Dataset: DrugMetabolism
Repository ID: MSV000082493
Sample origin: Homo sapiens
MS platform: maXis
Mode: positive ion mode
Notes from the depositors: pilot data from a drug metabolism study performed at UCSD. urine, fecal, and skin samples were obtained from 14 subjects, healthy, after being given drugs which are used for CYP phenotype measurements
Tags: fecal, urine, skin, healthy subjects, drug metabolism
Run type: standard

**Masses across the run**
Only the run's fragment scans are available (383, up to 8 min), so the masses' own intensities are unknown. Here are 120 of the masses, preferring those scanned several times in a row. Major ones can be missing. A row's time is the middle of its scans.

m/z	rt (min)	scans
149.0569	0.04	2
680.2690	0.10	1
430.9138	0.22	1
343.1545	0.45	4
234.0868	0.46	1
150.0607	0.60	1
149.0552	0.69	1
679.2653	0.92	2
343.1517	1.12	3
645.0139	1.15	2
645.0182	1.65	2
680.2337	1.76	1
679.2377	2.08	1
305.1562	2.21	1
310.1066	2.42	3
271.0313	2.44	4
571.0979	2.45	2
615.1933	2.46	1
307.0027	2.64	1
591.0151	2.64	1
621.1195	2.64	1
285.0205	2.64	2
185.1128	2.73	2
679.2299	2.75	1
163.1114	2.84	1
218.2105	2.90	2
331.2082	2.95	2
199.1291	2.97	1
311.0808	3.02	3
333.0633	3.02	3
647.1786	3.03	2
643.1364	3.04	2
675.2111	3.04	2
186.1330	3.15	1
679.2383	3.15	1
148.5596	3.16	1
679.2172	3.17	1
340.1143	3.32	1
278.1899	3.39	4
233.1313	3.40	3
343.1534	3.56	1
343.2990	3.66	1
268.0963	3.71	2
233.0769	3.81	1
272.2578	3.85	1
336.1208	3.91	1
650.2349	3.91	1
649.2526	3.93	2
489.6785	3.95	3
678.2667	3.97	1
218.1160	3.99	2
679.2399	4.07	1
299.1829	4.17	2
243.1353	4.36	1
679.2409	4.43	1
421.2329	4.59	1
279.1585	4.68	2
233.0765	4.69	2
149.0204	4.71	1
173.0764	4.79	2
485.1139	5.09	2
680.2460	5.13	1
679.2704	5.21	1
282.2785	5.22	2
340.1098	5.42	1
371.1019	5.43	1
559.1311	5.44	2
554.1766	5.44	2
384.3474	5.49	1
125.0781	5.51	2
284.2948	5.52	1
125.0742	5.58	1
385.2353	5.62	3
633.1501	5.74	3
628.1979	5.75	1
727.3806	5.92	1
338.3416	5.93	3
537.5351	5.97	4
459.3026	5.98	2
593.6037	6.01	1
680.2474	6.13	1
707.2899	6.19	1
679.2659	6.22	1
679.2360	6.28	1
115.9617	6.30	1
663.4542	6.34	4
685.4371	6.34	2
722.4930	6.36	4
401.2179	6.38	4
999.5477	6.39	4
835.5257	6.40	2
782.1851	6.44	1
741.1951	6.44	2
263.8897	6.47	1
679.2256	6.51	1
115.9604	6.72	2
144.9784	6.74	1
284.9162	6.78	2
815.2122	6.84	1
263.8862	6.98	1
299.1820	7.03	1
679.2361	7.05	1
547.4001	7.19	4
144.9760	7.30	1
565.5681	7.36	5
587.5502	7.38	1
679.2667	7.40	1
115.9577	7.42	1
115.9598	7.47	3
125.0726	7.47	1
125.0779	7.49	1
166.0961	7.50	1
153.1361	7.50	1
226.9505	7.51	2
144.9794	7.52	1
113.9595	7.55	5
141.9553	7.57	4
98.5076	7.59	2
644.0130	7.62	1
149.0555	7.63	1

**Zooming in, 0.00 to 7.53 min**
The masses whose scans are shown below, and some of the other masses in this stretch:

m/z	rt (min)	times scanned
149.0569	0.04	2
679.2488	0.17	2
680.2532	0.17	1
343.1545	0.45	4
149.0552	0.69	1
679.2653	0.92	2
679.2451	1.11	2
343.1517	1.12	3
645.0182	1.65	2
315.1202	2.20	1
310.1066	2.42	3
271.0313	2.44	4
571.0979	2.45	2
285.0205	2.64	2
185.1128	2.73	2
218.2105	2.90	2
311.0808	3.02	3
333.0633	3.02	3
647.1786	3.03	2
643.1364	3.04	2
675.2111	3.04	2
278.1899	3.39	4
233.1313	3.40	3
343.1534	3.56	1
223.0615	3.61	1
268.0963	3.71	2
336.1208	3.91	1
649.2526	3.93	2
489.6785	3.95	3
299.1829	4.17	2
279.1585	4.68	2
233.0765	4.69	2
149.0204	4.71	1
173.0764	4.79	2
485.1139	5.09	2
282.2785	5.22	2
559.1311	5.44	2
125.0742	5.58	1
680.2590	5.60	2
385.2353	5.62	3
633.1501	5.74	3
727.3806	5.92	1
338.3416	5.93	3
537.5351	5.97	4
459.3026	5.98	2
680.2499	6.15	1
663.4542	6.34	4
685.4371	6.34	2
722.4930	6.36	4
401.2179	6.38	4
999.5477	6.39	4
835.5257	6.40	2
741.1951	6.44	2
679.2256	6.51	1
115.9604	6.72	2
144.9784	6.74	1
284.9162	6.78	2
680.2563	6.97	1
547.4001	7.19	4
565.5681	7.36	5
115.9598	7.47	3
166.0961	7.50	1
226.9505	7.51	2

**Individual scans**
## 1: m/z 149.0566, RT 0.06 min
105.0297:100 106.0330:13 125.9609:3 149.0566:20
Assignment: Tentative composition C7H10NaO2+. This scan alone may not settle the call.
Peak assignments: m/z 149.0566 C7H10NaO2+ precursor | m/z 105.0297 C5H6NaO+ (loss of C2H4O)

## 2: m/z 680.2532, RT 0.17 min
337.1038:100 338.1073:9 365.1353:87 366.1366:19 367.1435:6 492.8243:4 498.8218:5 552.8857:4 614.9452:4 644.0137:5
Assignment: Ranked ion formulas (unconfirmed): C32H42NO15+ 0.19.

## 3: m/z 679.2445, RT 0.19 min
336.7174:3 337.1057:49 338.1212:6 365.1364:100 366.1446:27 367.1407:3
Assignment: Ranked ion formulas (unconfirmed): C29H43O18+ 0.35.

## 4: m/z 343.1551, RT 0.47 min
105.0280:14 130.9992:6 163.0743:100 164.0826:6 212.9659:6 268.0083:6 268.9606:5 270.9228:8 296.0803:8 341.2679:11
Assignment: Tentatively Di(propylene glycol) dibenzoate, CC(COCC(C)OC(=O)c1ccccc1)OC(=O)c1ccccc1 (C20H22O5, [M+H]+). This scan alone may not settle the call.
Possible structures for C20H22O5 [M+H]+ (probability): Di(propylene glycol) dibenzoate, CC(COCC(C)OC(=O)c1ccccc1)OC(=O)c1ccccc1 0.56 | 2-(2-benzoyloxypropoxy)propyl benzoate, CC(COC(=O)c1ccccc1)OCC(C)OC(=O)c1ccccc1 0.04 | other 0.40
Peak assignments: m/z 163.0743 C10H11O2+

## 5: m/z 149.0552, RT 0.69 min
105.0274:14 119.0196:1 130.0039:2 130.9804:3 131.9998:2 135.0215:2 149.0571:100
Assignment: Ranked ion formulas (unconfirmed): C4H9N2O4+ 0.12.

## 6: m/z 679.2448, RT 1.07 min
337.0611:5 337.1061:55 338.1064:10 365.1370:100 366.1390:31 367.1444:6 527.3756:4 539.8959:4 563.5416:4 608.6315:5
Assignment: Ranked ion formulas (unconfirmed): C29H43O18+ 0.35.

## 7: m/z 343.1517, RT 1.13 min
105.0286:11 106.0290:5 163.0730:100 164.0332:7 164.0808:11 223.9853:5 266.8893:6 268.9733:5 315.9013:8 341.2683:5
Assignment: Likely Di(propylene glycol) dibenzoate, CC(COCC(C)OC(=O)c1ccccc1)OC(=O)c1ccccc1 or a close isomer (C20H22O5, [M+H]+). This scan alone may not settle the call.
Possible structures for C20H22O5 [M+H]+ (probability): Di(propylene glycol) dibenzoate, CC(COCC(C)OC(=O)c1ccccc1)OC(=O)c1ccccc1 0.39 | 2-(2-benzoyloxypropoxy)propyl benzoate, CC(COC(=O)c1ccccc1)OCC(C)OC(=O)c1ccccc1 0.09 | 3-(3-benzoyloxypropoxy)propyl benzoate, O=C(OCCCOCCCOC(=O)c1ccccc1)c1ccccc1 0.08 | 2-(1-benzoyloxypropan-2-yloxy)propyl benzoate, CC(COC(=O)c1ccccc1)OC(C)COC(=O)c1ccccc1 0.07 | other 0.37
Peak assignments: m/z 163.0730 C10H11O2+

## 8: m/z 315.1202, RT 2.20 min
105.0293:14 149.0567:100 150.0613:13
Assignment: Tentative composition C18H19O5+. This scan alone may not settle the call. Much of the strong signal is not assigned to this ion.

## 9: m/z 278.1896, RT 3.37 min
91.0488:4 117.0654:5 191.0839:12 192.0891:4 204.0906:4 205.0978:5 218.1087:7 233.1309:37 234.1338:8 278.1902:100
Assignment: The ion is C20H24N+. Likely class: Dibenzocycloheptenes. This scan alone may not settle the call.
Peak assignments: m/z 278.1902 C20H24N+ precursor | m/z 233.1309 C18H17+ (loss of C2H7N) | m/z 191.0839 C15H11+ (loss of C5H13N)

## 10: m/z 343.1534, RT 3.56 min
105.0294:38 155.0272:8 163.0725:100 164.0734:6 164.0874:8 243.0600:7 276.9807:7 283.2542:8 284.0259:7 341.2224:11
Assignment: Tentatively Di(propylene glycol) dibenzoate, CC(COCC(C)OC(=O)c1ccccc1)OC(=O)c1ccccc1 (C20H22O5, [M+H]+). Much of the strong signal is not assigned to this ion.

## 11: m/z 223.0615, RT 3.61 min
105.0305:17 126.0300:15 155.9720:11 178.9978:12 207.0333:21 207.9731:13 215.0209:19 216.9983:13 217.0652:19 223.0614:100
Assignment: Reads as siloxane background ion. This scan alone may not settle the call.

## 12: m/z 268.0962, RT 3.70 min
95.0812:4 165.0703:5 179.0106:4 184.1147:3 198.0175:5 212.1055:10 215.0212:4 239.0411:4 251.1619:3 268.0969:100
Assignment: Tentative composition C16H14NO3+.
Peak assignments: m/z 268.0969 C16H14NO3+ precursor | m/z 212.1055 C14H14NO+ (loss of C2O2) | m/z 165.0703 C13H9+

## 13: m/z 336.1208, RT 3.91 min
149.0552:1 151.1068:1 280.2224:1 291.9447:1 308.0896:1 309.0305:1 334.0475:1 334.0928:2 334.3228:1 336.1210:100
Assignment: The ion is C18H19NNaO4+. Another ion of the same compound would help confirm this.

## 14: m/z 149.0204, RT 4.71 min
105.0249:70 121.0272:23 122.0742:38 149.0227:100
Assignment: Tentative composition C6H6NaO3+. This scan alone may not settle the call.

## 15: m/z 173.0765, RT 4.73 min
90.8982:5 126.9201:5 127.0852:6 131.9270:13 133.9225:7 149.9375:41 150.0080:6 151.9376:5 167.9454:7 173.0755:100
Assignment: Reads as inorganic or metal-containing ion. This scan alone may not settle the call.

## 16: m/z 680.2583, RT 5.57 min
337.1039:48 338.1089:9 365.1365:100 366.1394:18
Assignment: Ranked ion formulas (unconfirmed): C32H42NO15+ 0.13.

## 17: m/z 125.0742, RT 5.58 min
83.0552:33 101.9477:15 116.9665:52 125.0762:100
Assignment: Reads as inorganic or metal-containing ion. This scan alone may not settle the call.

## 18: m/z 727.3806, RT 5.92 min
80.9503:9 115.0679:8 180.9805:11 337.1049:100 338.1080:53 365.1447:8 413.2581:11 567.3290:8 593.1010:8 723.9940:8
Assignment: Not annotated.

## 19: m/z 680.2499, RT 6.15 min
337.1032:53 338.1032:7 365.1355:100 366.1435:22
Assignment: Ranked ion formulas (unconfirmed): C39H38NO10+ 0.14; C30H43NNaO15+ 0.14.

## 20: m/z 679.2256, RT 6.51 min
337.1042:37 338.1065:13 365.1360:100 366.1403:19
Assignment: Ranked ion formulas (unconfirmed): C32H39O16+ 0.41.

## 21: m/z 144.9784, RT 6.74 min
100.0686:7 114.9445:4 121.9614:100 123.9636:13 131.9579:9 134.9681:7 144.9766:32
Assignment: Reads as inorganic or metal-containing ion. This scan alone may not settle the call.

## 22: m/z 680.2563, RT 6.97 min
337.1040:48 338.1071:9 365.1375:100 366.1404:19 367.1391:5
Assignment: Ranked ion formulas (unconfirmed): C32H42NO15+ 0.25.

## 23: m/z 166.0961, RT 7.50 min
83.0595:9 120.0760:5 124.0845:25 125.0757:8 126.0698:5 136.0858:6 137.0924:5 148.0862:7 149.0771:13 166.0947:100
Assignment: Precursor loses H2O to 148.0862, CH2O to 136.0858, C2H2O to 124.0845.

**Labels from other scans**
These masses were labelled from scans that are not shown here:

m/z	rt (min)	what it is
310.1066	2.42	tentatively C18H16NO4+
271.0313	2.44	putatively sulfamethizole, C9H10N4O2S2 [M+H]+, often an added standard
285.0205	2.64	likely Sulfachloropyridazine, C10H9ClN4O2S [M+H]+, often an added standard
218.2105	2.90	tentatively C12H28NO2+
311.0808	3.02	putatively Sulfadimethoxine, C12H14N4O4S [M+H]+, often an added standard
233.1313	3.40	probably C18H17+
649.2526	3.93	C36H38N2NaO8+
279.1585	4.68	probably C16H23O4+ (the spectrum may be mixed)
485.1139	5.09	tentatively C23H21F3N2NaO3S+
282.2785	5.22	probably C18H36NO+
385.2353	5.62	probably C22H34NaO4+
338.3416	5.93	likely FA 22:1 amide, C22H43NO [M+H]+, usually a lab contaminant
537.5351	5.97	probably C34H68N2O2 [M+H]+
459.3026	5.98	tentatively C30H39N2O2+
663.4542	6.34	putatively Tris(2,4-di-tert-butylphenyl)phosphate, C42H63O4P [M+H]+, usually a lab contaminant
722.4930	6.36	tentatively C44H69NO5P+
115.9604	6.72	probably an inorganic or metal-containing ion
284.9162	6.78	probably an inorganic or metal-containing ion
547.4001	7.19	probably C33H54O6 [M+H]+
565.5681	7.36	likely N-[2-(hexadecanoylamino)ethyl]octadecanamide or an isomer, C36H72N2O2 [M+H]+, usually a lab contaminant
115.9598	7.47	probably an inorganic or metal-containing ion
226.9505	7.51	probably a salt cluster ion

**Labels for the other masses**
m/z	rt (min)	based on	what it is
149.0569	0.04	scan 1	tentatively C7H10NaO2+
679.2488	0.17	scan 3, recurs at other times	unlabelled (perhaps background, or a peak's tail)
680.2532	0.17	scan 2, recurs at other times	unlabelled (perhaps background, or a peak's tail)
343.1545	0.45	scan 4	tentatively Di(propylene glycol) dibenzoate, C20H22O5 [M+H]+, usually a lab contaminant
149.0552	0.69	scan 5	unlabelled
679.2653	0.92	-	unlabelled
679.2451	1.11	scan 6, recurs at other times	unlabelled (perhaps background, or a peak's tail)
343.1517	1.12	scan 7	likely Di(propylene glycol) dibenzoate or an isomer, C20H22O5 [M+H]+, usually a lab contaminant
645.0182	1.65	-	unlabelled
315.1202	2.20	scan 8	tentatively C18H19O5+ (the spectrum may be mixed)
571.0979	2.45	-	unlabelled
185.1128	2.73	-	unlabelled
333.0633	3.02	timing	probably [M+Na]+ of the molecule that gives 311.0808 (putatively Sulfadimethoxine), often an added standard
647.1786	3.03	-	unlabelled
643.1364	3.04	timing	probably [2M+Na]+ of the molecule that gives 311.0808 (putatively Sulfadimethoxine), often an added standard
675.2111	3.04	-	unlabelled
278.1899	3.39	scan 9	probably C20H24N+
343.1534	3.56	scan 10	tentatively Di(propylene glycol) dibenzoate, C20H22O5 [M+H]+ (the spectrum may be mixed), usually a lab contaminant
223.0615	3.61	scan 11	probably a siloxane background ion
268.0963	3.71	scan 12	tentatively C16H14NO3+
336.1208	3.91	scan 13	probably C18H19NNaO4+
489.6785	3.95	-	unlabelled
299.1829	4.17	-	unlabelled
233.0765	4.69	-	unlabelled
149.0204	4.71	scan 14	tentatively C6H6NaO3+
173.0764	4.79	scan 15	probably an inorganic or metal-containing ion
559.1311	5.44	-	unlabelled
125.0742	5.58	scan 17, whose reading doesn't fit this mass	unlabelled
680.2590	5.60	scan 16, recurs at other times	unlabelled (perhaps background, or a peak's tail)
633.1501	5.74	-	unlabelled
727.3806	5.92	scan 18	unlabelled
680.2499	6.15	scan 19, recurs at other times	unlabelled (perhaps background, or a peak's tail)
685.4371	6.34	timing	probably [M+Na]+ of the molecule that gives 663.4542 (putatively Tris(2,4-di-tert-butylphenyl)phosphate), usually a lab contaminant
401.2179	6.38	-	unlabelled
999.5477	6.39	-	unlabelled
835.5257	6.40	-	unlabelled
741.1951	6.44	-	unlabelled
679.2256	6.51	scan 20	unlabelled
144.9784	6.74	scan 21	probably an inorganic or metal-containing ion
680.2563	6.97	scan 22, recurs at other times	unlabelled (perhaps background, or a peak's tail)
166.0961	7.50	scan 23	unlabelled

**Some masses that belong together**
- At 3.02 min, 3 masses probably come from one molecule, putatively Sulfadimethoxine (C12H14N4O4S), often an added standard: 311.0808 [M+H]+, 333.0633 [M+Na]+ and 643.1364 [2M+Na]+.
- At 6.34 min, 2 masses probably come from one molecule, putatively Tris(2,4-di-tert-butylphenyl)phosphate (C42H63O4P), usually a lab contaminant: 663.4542 [M+H]+ and 685.4371 [M+Na]+.